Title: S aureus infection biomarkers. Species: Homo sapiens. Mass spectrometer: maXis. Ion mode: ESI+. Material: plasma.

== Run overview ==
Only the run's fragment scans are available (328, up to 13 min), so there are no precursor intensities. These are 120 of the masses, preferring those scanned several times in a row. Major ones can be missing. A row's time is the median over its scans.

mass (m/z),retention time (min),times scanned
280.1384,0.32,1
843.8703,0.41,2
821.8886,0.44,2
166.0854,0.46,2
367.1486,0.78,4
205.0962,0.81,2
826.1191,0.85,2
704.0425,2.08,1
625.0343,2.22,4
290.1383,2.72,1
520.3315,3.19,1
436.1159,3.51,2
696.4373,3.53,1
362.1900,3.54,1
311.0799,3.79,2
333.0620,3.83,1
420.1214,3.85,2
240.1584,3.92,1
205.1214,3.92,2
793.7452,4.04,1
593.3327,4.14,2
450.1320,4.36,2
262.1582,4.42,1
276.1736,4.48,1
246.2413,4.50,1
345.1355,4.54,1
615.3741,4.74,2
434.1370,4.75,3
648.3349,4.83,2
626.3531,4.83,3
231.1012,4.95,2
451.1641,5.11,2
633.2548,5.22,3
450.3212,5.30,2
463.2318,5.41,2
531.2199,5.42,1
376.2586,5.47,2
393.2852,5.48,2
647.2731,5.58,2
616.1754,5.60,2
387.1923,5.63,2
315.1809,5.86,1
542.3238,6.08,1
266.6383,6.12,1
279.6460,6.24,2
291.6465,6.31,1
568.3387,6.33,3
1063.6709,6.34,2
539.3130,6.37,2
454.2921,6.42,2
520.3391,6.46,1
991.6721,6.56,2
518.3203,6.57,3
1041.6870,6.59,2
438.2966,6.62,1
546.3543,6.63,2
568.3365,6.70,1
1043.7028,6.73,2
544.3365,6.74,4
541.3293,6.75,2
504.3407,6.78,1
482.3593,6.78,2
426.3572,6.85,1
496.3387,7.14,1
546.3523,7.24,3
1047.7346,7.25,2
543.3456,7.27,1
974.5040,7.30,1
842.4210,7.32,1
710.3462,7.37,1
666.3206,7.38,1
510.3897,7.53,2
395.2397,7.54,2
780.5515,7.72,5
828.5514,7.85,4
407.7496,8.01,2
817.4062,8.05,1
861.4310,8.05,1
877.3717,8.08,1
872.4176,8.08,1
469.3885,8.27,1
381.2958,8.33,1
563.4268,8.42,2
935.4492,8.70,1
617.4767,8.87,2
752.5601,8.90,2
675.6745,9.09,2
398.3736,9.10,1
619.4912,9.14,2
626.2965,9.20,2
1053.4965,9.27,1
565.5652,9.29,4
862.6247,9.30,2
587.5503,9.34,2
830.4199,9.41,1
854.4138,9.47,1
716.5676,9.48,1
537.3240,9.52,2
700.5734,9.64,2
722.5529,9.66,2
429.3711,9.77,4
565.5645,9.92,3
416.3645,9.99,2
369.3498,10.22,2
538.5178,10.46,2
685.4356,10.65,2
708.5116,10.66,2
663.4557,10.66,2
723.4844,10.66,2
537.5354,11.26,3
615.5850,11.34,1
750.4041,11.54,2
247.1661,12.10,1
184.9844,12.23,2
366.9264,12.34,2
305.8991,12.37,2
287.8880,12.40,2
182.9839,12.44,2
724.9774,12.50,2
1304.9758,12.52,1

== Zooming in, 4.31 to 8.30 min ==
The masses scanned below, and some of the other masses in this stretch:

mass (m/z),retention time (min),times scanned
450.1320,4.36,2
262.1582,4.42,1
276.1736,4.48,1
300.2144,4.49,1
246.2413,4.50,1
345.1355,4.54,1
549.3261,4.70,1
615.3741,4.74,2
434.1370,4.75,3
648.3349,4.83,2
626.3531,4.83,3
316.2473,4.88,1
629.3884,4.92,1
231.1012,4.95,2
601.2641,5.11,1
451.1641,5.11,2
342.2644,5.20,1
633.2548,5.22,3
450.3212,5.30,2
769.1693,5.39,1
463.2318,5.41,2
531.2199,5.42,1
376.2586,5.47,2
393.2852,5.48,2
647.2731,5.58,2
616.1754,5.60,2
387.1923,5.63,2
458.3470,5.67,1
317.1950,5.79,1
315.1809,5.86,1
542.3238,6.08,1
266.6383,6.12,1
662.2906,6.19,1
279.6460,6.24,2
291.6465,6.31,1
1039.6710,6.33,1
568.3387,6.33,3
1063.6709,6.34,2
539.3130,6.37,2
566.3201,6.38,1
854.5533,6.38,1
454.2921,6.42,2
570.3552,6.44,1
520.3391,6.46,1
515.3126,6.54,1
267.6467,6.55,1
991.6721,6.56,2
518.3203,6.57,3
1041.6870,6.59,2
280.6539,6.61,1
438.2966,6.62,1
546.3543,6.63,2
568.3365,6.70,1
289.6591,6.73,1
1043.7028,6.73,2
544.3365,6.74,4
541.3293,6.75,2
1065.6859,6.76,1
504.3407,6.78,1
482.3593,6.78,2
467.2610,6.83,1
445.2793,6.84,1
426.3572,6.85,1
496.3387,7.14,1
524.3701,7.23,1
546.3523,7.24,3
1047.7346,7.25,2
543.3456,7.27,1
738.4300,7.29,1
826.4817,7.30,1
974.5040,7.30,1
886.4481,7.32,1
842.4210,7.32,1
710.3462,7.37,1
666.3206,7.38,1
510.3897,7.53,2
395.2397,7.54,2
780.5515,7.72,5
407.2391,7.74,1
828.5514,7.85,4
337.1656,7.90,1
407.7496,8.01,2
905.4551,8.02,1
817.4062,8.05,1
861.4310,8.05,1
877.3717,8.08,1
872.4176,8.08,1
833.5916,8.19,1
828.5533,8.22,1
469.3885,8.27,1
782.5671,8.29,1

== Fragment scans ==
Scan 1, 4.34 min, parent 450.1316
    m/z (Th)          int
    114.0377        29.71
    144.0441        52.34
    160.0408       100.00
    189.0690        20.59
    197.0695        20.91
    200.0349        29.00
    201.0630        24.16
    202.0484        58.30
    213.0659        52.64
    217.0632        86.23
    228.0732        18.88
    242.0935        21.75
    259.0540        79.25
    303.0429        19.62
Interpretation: Ion C20H24N3O7S+, likely [M+H]+ of C20H23N3O7S; structure open. (p = 0.93). Likely class: Carboxylic acids and derivatives.
Assigned peaks: 114.0377 C5H8NS+; 144.0441 C9H6NO+; 197.0695 C12H9N2O+; 201.0630 C8H11NO5+•; 213.0659 C12H9N2O2+; 228.0732 C9H12N2O5+•; 242.0935 C10H16N3O2S+; 303.0429 C14H11N2O4S+
Ranked candidates for C20H23N3O7S [M+H]+: COC(=O)C(NC(=O)c1c(-c2ccccc2)noc1CO)C1NC(C(=O)O)C(C)(C)S1 (in silico), p=0.15; other, p=0.85

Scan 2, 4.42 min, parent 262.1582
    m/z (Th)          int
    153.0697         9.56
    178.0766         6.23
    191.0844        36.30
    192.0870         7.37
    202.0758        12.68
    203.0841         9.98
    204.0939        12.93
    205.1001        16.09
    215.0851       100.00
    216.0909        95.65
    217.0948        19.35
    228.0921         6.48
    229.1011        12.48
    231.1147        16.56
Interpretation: Ion formula C19H20N+; adduct and structure open. Much of the strong signal is not assigned to this ion.

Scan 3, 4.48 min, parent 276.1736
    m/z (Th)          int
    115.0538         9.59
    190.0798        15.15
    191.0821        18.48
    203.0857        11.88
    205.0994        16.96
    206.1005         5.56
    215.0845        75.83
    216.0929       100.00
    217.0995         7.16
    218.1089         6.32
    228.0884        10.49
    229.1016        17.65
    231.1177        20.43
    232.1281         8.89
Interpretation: Ion formula C20H22N+; adduct and structure open.

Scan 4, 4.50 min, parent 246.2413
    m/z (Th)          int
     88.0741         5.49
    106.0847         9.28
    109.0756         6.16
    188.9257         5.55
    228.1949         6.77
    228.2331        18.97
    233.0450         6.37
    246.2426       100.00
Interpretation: Ion formula C14H32NO2+; adduct and structure open. A better scan would help confirm this.

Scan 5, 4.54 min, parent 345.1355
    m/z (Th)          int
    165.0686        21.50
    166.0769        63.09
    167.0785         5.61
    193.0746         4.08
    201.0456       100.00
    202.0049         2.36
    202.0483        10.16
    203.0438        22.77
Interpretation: Likely De(carboxymethoxy) cetirizine acetic acid, O=C(O)CN1CCN(C(c2ccccc2)c2ccc(Cl)cc2)CC1 (C19H21ClN2O2, [M+H]+). (p = 0.78). Likely class: Benzene and substituted derivatives.
Assigned peaks: 165.0686 C13H9+; 166.0769 C13H10+•; 193.0746 C13H9N2+; 201.0456 C13H10Cl+ from *C(c1ccccc1)c1ccc(Cl)cc1
Ranked candidates for C19H21ClN2O2 [M+H]+: De(carboxymethoxy) cetirizine acetic acid, O=C(O)CN1CCN(C(c2ccccc2)c2ccc(Cl)cc2)CC1, p=0.78; other, p=0.22

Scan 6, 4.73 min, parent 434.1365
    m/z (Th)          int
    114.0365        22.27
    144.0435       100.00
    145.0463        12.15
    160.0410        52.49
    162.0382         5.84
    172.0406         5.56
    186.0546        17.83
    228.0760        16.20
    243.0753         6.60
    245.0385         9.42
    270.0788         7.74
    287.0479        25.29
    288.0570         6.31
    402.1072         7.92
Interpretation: Tentatively COC(=O)C(NC(=O)c1c(-c2ccccc2)noc1C)C1NC(C(=O)O)C(C)(C)S1 or a related isomer (C20H23N3O6S, [M+H]+). (p = 0.52). Likely class: Carboxylic acids and derivatives.
Assigned peaks: 114.0365 C5H8NS+; 144.0435 C9H6NO+; 160.0410 C6H10NO2S+; 162.0382 C5H8NO5+; 228.0760 C12H10N3O2+; 243.0753 C13H11N2O3+; 245.0385 C12H9N2O2S+; 270.0788 C12H16NO4S+; 287.0479 C14H11N2O3S+; 288.0570 C17H10N3S+
Ranked candidates for C20H23N3O6S [M+H]+: COC(=O)C(NC(=O)c1c(-c2ccccc2)noc1C)C1NC(C(=O)O)C(C)(C)S1, p=0.27; other, p=0.73

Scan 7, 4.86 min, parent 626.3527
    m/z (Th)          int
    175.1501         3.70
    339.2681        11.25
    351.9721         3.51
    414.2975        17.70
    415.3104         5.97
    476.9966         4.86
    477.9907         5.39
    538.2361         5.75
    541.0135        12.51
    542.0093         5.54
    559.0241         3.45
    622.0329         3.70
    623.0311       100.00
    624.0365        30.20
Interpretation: Ion C32H52NO11+, likely [M+H]+ of C32H51NO11; structure open. Much of the strong signal is not assigned to this ion.

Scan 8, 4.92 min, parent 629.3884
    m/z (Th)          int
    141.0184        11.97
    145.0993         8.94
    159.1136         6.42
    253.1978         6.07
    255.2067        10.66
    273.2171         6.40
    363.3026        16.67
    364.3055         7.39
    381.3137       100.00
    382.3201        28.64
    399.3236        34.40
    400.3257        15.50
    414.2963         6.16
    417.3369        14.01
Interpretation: Ion formula C33H57O11+; adduct and structure open. A better scan would help confirm this. Much of the strong signal is not assigned to this ion.

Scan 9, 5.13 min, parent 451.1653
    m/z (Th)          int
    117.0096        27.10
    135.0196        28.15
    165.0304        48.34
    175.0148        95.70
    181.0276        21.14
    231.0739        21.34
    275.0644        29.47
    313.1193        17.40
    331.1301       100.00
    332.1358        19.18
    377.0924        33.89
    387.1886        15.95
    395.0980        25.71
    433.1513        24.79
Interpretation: Tentative composition C19H33O8P2+. (p = 0.61).
Assigned peaks: 135.0196 C4H8O3P+; 165.0304 C5H10O4P+; 175.0148 C6H8O4P+; 313.1193 C15H22O5P+; 377.0924 C15H23O7P2+; 395.0980 C15H25O8P2+; 433.1513 C19H31O7P2+

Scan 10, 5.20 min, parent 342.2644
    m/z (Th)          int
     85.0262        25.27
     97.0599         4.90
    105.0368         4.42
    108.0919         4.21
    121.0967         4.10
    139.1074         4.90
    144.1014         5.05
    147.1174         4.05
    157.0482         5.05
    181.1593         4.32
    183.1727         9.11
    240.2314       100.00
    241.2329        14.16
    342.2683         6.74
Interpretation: Tentative composition C19H36NO4+. A better scan would help confirm this. (p = 0.78).
Assigned peaks: 144.1014 C7H14NO2+; 157.0482 C7H9O4+; 183.1727 C12H23O+; 240.2314 C15H30NO+

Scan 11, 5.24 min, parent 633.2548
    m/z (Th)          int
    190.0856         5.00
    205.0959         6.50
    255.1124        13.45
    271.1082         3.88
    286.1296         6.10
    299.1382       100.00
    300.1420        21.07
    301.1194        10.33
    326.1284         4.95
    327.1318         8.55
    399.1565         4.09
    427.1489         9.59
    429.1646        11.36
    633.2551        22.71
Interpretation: Tentative composition C33H37N4O9+. (p = 0.66).
Assigned peaks: 190.0856 C11H12NO2+; 205.0959 C11H13N2O2+; 255.1124 C15H15N2O2+; 299.1382 C17H19N2O3+; 326.1284 C21H16N3O+; 327.1318 C18H19N2O4+; 399.1565 C26H23O4+; 427.1489 C22H23N2O7+; 429.1646 C22H25N2O7+; 633.2551 C33H37N4O9+ (precursor)

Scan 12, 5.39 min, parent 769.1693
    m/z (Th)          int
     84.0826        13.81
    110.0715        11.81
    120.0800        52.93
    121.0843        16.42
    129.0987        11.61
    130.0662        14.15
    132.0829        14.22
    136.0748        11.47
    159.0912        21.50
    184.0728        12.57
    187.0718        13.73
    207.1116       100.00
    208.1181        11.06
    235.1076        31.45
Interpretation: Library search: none. Formula: undetermined. Fragments with one fitting formula: 120.0800 C8H10N+. Often a marker: 120.0800 (phenylalanine immonium); isomers are possible.

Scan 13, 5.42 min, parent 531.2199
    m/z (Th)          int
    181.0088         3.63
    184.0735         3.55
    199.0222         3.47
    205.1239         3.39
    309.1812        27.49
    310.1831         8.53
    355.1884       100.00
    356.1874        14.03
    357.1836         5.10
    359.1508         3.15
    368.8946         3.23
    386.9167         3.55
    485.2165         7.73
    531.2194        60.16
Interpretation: Ion C26H36NaO10+, likely [M+Na]+ of C26H36O10; structure open. (p = 0.89).
Assigned peaks: 309.1812 C19H26NaO2+; 357.1836 C25H25O2+; 531.2194 C26H36NaO10+ (precursor)

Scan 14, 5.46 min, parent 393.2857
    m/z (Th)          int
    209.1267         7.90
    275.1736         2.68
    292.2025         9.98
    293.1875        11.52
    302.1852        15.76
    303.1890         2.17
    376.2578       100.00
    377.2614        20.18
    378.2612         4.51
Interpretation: Tentatively CC(C)(C)C(=O)Nc1cc(NC(=O)C(C)(C)C)cc(NC(=O)C(C)(C)C)c1 (C21H33N3O3, [M+NH4]+). (p = 0.67). Likely class: Benzene and substituted derivatives.
Assigned peaks: 209.1267 C11H17N2O2+; 293.1875 C19H23N3+•; 302.1852 C19H26O3+•; 376.2578 C21H34N3O3+
Ranked candidates for C21H33N3O3 [M+NH4]+: CC(C)(C)C(=O)Nc1cc(NC(=O)C(C)(C)C)cc(NC(=O)C(C)(C)C)c1, p=0.67; N-[3,5-bis(2-methylbutanoylamino)phenyl]-2-methylbutanamide, CCC(C)C(=O)Nc1cc(NC(=O)C(C)CC)cc(NC(=O)C(C)CC)c1, p=0.05; other, p=0.28

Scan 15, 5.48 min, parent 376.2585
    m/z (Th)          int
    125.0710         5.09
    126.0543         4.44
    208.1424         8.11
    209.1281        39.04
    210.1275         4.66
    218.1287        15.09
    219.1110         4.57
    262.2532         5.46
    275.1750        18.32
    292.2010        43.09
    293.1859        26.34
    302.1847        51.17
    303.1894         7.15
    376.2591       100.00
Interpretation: Appears at about the same time as scan 14, and together they fit one molecule, C21H33N3O3, as [M+NH4]+ there and [M+H]+ here. Likely CC(C)(C)C(=O)Nc1cc(NC(=O)C(C)(C)C)cc(NC(=O)C(C)(C)C)c1 (C21H33N3O3, [M+H]+). (p = 0.70). Likely class: Benzene and substituted derivatives.
Assigned peaks: 125.0710 C6H9N2O+; 126.0543 C6H8NO2+; 208.1424 C11H18N3O+; 209.1281 C11H17N2O2+; 218.1287 C12H16N3O+; 219.1110 C12H15N2O2+; 262.2532 C18H32N+; 275.1750 C16H23N2O2+ from *c1cc(NC(=O)C(C)(C)C)cc(NC(=O)C(C)(C)C)c1; 292.2010 C16H26N3O2+ from *Nc1cc(NC(=O)C(C)(C)C)cc(NC(=O)C(C)(C)C)c1; 293.1859 C16H25N2O3+; 302.1847 C17H24N3O2+; 376.2591 C21H34N3O3+ (precursor)
Ranked candidates for C21H33N3O3 [M+H]+: CC(C)(C)C(=O)Nc1cc(NC(=O)C(C)(C)C)cc(NC(=O)C(C)(C)C)c1, p=0.70; other, p=0.30

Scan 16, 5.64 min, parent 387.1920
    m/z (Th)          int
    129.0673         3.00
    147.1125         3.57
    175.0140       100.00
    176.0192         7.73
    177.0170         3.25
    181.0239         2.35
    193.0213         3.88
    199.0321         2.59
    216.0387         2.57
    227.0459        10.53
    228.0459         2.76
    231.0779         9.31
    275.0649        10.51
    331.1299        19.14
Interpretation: Tentative composition C19H32O6P+. (p = 0.66).
Assigned peaks: 175.0140 C6H8O4P+; 227.0459 C10H12O4P+; 231.0779 C10H16O4P+; 275.0649 C11H16O6P+; 331.1299 C15H24O6P+
Ranked candidates for C19H31O6P [M+H]+: CC(C)(C)c1ccc(OP2(=O)OCC(CO)(CO)CO2)c(C(C)(C)C)c1 (in silico), p=0.18; other, p=0.82

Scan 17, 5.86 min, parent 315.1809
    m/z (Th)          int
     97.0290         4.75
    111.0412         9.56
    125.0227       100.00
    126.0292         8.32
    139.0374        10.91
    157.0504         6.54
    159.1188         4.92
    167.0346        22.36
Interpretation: Tentative composition C16H27O6+. (p = 0.59).
Assigned peaks: 97.0290 C5H5O2+; 125.0227 C6H5O3+; 139.0374 C7H7O3+

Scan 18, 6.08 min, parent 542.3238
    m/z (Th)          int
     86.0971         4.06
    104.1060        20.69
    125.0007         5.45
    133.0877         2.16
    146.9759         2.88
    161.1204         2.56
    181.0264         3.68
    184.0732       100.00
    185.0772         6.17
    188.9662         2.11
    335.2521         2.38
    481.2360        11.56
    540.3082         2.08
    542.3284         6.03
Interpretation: Probably LPC 20:5, C28H48NO7P, as [M+H]+. (p = 0.81).
Assigned peaks: 86.0971 C5H12N+; 104.1060 C5H14NO+; 542.3284 C28H49NO7P+ (precursor)

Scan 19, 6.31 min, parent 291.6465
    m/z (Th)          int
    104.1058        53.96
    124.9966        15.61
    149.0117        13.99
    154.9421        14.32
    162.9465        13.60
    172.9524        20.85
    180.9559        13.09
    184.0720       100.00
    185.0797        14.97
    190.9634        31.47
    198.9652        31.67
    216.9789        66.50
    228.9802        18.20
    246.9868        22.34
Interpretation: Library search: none. Formula: undetermined.

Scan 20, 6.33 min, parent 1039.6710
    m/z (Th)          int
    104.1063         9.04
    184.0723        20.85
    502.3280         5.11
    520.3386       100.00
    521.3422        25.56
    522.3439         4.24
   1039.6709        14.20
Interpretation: Tentative composition C52H101N2O14P2+. Much of the strong signal is not assigned to this ion.

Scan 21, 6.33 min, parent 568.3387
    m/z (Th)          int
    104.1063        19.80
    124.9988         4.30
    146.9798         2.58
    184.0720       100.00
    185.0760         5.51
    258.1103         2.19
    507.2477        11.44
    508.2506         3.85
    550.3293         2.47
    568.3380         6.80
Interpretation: Probably LPC 22:6, C30H50NO7P, as [M+H]+. (p = 0.86).
Assigned peaks: 104.1063 C5H14NO+; 124.9988 C2H6O4P+; 568.3380 C30H51NO7P+ (precursor)

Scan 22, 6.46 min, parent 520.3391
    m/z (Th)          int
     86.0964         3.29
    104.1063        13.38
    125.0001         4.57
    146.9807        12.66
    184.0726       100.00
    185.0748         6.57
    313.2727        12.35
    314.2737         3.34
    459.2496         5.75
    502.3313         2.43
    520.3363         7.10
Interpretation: Tentatively the lipid LPC 18:2 (C26H50NO7P, [M+H]+). (p = 0.54).
Assigned peaks: 104.1063 C5H14NO+; 125.0001 C2H6O4P+; 313.2727 C19H37O3+; 520.3363 C26H51NO7P+ (precursor)

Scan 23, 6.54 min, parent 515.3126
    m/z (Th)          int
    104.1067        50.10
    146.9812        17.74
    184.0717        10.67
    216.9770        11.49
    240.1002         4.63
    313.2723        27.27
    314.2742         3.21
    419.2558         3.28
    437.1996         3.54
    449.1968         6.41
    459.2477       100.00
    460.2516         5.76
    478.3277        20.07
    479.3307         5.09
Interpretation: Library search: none. Formula: undetermined. Losses from the precursor: C4H8 to 459.2477. Fragments with one fitting formula: 104.1067 C5H14NO+. Often a marker: 104.1067 (choline); isomers are possible.

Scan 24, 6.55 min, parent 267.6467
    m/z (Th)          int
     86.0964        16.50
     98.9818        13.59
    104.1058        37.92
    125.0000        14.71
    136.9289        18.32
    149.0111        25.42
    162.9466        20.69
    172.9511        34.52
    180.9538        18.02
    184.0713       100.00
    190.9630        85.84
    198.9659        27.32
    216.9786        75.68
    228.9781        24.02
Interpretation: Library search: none. Formula: undetermined.

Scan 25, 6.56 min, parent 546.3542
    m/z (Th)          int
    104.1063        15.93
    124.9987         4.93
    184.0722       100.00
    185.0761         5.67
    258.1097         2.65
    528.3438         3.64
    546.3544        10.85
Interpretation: [M+H]+ of LPC 20:3, C28H52NO7P (rule-based lipid annotation). Double-bond position and branching are not determined.
Assigned peaks: 104.1063 C5H14NO+; 124.9987 C2H6O4P+; 546.3544 C28H53NO7P+ (precursor)

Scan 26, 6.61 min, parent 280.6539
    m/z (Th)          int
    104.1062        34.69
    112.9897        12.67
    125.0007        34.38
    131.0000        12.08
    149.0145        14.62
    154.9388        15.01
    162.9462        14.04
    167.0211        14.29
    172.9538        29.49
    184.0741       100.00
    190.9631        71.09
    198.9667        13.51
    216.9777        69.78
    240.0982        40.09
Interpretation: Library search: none. Formula: undetermined.

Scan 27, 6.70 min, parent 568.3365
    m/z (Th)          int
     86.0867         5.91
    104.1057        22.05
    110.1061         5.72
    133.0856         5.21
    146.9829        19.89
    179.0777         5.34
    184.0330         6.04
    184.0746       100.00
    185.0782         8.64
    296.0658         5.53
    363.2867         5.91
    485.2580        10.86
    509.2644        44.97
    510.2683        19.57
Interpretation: Comes out with scan 25, and the two masses fit one molecule, C28H52NO7P, as [M+H]+ there and [M+Na]+ here. That would make the ion C28H52NNaO7P+.
Assigned peaks: 104.1057 C5H14NO+; 146.9829 C4H4O4P+; 509.2644 C25H43NaO7P+

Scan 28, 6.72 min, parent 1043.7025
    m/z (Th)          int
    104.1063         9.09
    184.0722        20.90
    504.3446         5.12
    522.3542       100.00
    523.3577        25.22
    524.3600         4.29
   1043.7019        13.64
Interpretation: Ion formula C52H105N2O14P2+; adduct and structure open. Much of the strong signal is not assigned to this ion.

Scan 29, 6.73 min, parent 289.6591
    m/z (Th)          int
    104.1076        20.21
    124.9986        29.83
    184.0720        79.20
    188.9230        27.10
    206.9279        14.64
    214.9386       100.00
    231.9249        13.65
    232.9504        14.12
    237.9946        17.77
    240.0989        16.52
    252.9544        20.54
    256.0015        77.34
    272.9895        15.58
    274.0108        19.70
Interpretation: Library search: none. Formula: undetermined.

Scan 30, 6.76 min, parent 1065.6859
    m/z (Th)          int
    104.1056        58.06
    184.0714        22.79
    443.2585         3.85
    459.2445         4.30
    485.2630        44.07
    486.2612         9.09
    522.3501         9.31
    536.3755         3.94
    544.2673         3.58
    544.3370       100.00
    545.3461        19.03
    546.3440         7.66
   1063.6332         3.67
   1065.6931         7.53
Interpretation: Ion formula C52H104N2NaO14P2+; adduct and structure open. A better scan would help confirm this. (p = 0.95).
Assigned peaks: 104.1056 C5H14NO+; 1065.6931 C52H104N2NaO14P2+ (precursor)

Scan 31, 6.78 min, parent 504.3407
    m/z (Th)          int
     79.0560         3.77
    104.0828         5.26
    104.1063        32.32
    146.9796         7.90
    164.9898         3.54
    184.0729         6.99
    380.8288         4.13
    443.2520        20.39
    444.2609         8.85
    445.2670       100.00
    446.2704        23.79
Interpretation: Tentatively the lipid LPC O-16:0 (C24H52NO6P, [M+Na]+). (p = 0.62).
Assigned peaks: 104.1063 C5H14NO+; 445.2670 C21H43NaO6P+

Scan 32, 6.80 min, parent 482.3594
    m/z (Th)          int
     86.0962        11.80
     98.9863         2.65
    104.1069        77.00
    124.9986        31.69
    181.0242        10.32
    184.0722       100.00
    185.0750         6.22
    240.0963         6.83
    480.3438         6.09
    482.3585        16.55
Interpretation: Appears at about the same time as scan 31, and the two masses fit one molecule, C24H52NO6P, as [M+Na]+ there and [M+H]+ here. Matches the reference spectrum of LPC O-16:0: C24H52NO6P, ion [M+H]+. Belongs to ether lysophosphatidylcholine.
Assigned peaks: 86.0962 C5H12N+; 104.1069 C5H14NO+; 124.9986 C2H6O4P+; 482.3585 C24H53NO6P+ (precursor)

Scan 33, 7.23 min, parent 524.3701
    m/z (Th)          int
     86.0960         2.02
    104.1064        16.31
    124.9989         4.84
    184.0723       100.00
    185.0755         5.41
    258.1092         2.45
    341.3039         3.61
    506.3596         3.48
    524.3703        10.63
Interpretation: Level 3: LPC 18:0 | C26H54NO7P | [M+H]+.
Assigned peaks: 104.1064 C5H14NO+; 124.9989 C2H6O4P+; 524.3703 C26H55NO7P+ (precursor)

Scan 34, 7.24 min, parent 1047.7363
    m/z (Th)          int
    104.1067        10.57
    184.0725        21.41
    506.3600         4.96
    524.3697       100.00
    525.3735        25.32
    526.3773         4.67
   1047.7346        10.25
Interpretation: Comes out with scan 33, and together they fit one molecule, C26H54NO7P, as [M+H]+ there and [2M+H]+ here. The ion is then C52H109N2O14P2+.

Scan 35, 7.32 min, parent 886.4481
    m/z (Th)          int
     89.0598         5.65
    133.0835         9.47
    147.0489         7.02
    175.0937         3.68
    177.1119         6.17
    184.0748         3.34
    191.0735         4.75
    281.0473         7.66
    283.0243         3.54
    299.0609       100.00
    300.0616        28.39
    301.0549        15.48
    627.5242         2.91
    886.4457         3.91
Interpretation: Likely siloxane background ion. (p = 0.95)

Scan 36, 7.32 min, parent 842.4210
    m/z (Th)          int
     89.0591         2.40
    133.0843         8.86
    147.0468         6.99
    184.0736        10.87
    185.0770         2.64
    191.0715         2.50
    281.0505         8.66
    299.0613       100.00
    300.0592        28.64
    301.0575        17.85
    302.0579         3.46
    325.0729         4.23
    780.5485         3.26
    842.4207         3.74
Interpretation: Likely siloxane background ion. (p = 0.95)

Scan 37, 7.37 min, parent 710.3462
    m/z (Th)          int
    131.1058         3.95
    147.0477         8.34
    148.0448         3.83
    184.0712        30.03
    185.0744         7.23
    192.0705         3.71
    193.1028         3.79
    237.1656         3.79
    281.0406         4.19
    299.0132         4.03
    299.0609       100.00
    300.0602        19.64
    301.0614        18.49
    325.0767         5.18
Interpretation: Likely siloxane background ion. (p = 0.95)

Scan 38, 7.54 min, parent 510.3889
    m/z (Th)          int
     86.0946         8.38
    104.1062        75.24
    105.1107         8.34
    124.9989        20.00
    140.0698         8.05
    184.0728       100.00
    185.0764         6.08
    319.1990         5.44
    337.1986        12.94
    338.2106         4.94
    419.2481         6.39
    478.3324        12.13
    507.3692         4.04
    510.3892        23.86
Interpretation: Probably LPC O-18:0, C26H56NO6P, as [M+H]+. (p = 0.74).
Assigned peaks: 104.1062 C5H14NO+; 124.9989 C2H6O4P+; 140.0698 C7H10NO2+; 510.3892 C26H57NO6P+ (precursor)

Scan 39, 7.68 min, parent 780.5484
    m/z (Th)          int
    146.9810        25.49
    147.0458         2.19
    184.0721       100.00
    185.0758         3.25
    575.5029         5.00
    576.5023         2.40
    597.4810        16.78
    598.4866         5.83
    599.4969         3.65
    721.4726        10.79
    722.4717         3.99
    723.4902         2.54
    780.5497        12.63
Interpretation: Tentative composition C42H80NNaO8P+. (p = 0.62). Likely class: Glycerophospholipids.
Assigned peaks: 146.9810 C2H5NaO4P+; 575.5029 C37H67O4+; 721.4726 C39H71NaO8P+; 780.5497 C42H80NNaO8P+ (precursor)

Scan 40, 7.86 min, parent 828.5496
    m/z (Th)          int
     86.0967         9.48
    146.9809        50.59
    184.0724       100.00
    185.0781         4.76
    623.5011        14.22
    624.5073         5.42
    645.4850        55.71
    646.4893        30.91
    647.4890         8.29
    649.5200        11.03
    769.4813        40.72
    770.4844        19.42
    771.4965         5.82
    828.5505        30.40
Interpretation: Tentative composition C46H80NNaO8P+. (p = 0.89). Likely class: Glycerophospholipids.
Assigned peaks: 86.0967 C5H12N+; 146.9809 C2H5NaO4P+; 649.5200 C43H69O4+; 828.5505 C46H80NNaO8P+ (precursor)

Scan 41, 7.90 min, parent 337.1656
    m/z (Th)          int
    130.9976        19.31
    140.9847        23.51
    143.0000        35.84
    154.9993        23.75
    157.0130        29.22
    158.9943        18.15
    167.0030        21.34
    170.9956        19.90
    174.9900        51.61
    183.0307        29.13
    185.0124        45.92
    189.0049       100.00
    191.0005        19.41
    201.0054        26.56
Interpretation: Likely metal adduct ion. (p = 0.72)

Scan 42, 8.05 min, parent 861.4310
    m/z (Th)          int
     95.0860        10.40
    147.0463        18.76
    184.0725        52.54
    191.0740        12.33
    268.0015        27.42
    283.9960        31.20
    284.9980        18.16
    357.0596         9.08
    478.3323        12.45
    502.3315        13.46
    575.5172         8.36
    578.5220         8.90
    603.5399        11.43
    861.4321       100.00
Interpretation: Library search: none. Formula: undetermined. Fragments with one fitting formula: 95.0860 C7H11+.

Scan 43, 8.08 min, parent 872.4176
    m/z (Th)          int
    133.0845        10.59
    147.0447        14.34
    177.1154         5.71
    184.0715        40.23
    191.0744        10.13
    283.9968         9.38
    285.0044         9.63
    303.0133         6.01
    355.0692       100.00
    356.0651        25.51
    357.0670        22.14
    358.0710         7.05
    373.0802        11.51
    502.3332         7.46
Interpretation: Likely siloxane background ion. (p = 0.95)

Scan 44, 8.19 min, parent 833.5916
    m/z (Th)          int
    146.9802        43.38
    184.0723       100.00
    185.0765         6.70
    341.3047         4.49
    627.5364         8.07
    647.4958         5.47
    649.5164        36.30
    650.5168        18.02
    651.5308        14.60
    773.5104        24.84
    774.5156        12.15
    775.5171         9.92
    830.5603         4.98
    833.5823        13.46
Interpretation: Tentatively the lipid PC 40:7 (C48H82NO8P, [M+H]+). What was isolated is the M+1 isotope of that ion. (p = 0.63)

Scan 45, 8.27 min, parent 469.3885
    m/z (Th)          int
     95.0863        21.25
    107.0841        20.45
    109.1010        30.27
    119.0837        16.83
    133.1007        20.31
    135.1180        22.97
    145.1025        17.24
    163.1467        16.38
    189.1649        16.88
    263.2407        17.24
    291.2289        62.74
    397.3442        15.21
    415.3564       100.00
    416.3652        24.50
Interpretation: Tentative composition C28H53O5+. A better scan would help confirm this. (p = 0.67).
Assigned peaks: 107.0841 C8H11+; 109.1010 C8H13+; 133.1007 C10H13+; 163.1467 C12H19+; 397.3442 C28H45O+; 415.3564 C28H47O2+; 416.3652 C28H48O2+•

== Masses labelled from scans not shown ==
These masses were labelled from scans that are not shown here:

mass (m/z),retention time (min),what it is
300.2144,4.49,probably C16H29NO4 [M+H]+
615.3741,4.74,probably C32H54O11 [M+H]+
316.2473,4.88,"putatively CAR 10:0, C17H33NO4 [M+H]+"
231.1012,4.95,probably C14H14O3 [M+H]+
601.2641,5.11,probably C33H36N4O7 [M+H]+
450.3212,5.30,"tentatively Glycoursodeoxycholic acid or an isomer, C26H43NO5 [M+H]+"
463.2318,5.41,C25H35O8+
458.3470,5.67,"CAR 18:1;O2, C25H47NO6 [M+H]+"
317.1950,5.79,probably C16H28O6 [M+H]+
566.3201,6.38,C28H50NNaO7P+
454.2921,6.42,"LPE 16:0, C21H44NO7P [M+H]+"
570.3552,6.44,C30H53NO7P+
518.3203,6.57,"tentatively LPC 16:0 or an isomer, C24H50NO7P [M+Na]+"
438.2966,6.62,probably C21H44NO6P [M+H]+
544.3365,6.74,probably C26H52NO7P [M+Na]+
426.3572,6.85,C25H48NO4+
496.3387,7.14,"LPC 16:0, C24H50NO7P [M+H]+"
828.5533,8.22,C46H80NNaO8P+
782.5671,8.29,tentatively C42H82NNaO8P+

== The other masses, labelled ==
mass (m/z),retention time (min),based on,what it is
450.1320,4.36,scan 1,probably C20H23N3O7S [M+H]+
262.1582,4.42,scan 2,probably C19H20N+ (the spectrum may be mixed)
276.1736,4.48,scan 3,probably C20H22N+
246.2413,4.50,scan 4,probably C14H32NO2+
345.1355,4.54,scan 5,"likely De(carboxymethoxy) cetirizine acetic acid, C19H21ClN2O2 [M+H]+"
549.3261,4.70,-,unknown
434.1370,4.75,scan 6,"tentatively COC(=O)C(NC(=O)c1c(-c2ccccc2)noc1C)C1NC(C(=O)O)C(C)(C)S1 or an isomer, C20H23N3O6S [M+H]+"
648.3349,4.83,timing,probably [M+Na]+ of the molecule that gives 626.3531 (C32H51NO11)
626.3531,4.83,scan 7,probably C32H51NO11 [M+H]+ (the spectrum may be mixed)
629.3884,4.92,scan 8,probably C33H57O11+ (the spectrum may be mixed)
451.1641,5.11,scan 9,tentatively C19H33O8P2+
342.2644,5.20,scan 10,tentatively C19H36NO4+
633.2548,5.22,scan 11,tentatively C33H37N4O9+
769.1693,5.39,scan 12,unknown
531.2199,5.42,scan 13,probably C26H36O10 [M+Na]+
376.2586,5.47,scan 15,"likely CC(C)(C)C(=O)Nc1cc(NC(=O)C(C)(C)C)cc(NC(=O)C(C)(C)C)c1, C21H33N3O3 [M+H]+, usually a lab contaminant"
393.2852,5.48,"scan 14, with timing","probably [M+NH4]+ of the molecule that gives 376.2586 (C21H33N3O3), usually a lab contaminant"
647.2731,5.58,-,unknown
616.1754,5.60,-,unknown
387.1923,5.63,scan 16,tentatively C19H32O6P+
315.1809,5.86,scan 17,tentatively C16H27O6+
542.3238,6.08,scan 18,"likely LPC 20:5, C28H48NO7P [M+H]+"
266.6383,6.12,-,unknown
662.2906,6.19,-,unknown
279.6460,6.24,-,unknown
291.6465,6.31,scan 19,unknown
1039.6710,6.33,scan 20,tentatively C52H101N2O14P2+ (the spectrum may be mixed)
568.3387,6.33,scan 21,"likely LPC 22:6, C30H50NO7P [M+H]+"
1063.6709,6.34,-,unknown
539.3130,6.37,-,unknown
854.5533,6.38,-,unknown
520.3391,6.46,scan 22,"tentatively LPC 18:2, C26H50NO7P [M+H]+"
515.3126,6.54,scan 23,unknown
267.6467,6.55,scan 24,unknown
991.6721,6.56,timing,probably [2M+H]+ of the molecule that gives 518.3203 (tentatively LPC 16:0 or an isomer)
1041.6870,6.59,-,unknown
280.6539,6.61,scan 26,unknown
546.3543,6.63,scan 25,"LPC 20:3, C28H52NO7P [M+H]+"
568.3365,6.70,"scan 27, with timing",probably [M+Na]+ of the molecule that gives 546.3543 (LPC 20:3)
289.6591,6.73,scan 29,unknown
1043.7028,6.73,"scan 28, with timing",probably [2M+H]+ of the molecule that gives 544.3365 (C26H52NO7P)
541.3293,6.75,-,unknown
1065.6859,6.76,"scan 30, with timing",probably [2M+Na]+ of the molecule that gives 544.3365 (C26H52NO7P)
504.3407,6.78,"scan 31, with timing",probably [M+Na]+ of the molecule that gives 482.3593 (putatively LPC O-16:0)
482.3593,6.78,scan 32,"putatively LPC O-16:0, C24H52NO6P [M+H]+"
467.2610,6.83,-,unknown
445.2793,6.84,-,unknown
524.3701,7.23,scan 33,"LPC 18:0, C26H54NO7P [M+H]+"
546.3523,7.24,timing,probably [M+Na]+ of the molecule that gives 524.3701 (LPC 18:0)
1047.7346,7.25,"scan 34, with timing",probably [2M+H]+ of the molecule that gives 524.3701 (LPC 18:0)
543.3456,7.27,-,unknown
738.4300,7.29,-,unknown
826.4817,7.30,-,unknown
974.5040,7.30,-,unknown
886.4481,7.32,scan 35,probably a siloxane background ion
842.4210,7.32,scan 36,probably a siloxane background ion
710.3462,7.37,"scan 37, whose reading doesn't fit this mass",unknown
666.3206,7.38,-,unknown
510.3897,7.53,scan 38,"likely LPC O-18:0, C26H56NO6P [M+H]+"
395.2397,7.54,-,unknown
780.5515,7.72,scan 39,tentatively C42H80NNaO8P+
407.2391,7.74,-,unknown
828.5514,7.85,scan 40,tentatively C46H80NNaO8P+
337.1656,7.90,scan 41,probably a metal adduct ion
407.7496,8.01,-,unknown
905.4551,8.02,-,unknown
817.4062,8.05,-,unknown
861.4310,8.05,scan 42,unknown
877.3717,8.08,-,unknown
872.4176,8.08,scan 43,probably a siloxane background ion
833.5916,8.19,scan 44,perhaps an isotope peak of C48H83NO8P+
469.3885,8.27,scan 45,tentatively C28H53O5+

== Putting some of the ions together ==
- At 4.83 min, 2 masses probably come from one molecule, C32H51NO11: 626.3531 [M+H]+ and 648.3349 [M+Na]+.
- At 5.47 min, 2 masses probably come from one molecule, likely CC(C)(C)C(=O)Nc1cc(NC(=O)C(C)(C)C)cc(NC(=O)C(C)(C)C)c1 (C21H33N3O3), usually a lab contaminant: 376.2586 [M+H]+ and 393.2852 [M+NH4]+.
- At 6.57 min, 2 masses probably come from one molecule, tentatively LPC 16:0 or an isomer (C24H50NO7P): 518.3203 [M+Na]+ and 991.6721 [2M+H]+.
- At 6.63 min, 2 masses probably come from one molecule, LPC 20:3 (C28H52NO7P): 546.3543 [M+H]+ and 568.3365 [M+Na]+.
- At 6.74 min, 3 masses probably come from one molecule, C26H52NO7P: 544.3365 [M+Na]+, 1043.7028 [2M+H]+ and 1065.6859 [2M+Na]+.
- At 6.78 min, 2 masses probably come from one molecule, putatively LPC O-16:0 (C24H52NO6P): 482.3593 [M+H]+ and 504.3407 [M+Na]+.
- At 7.23 min, 3 masses probably come from one molecule, LPC 18:0 (C26H54NO7P): 524.3701 [M+H]+, 546.3523 [M+Na]+ and 1047.7346 [2M+H]+.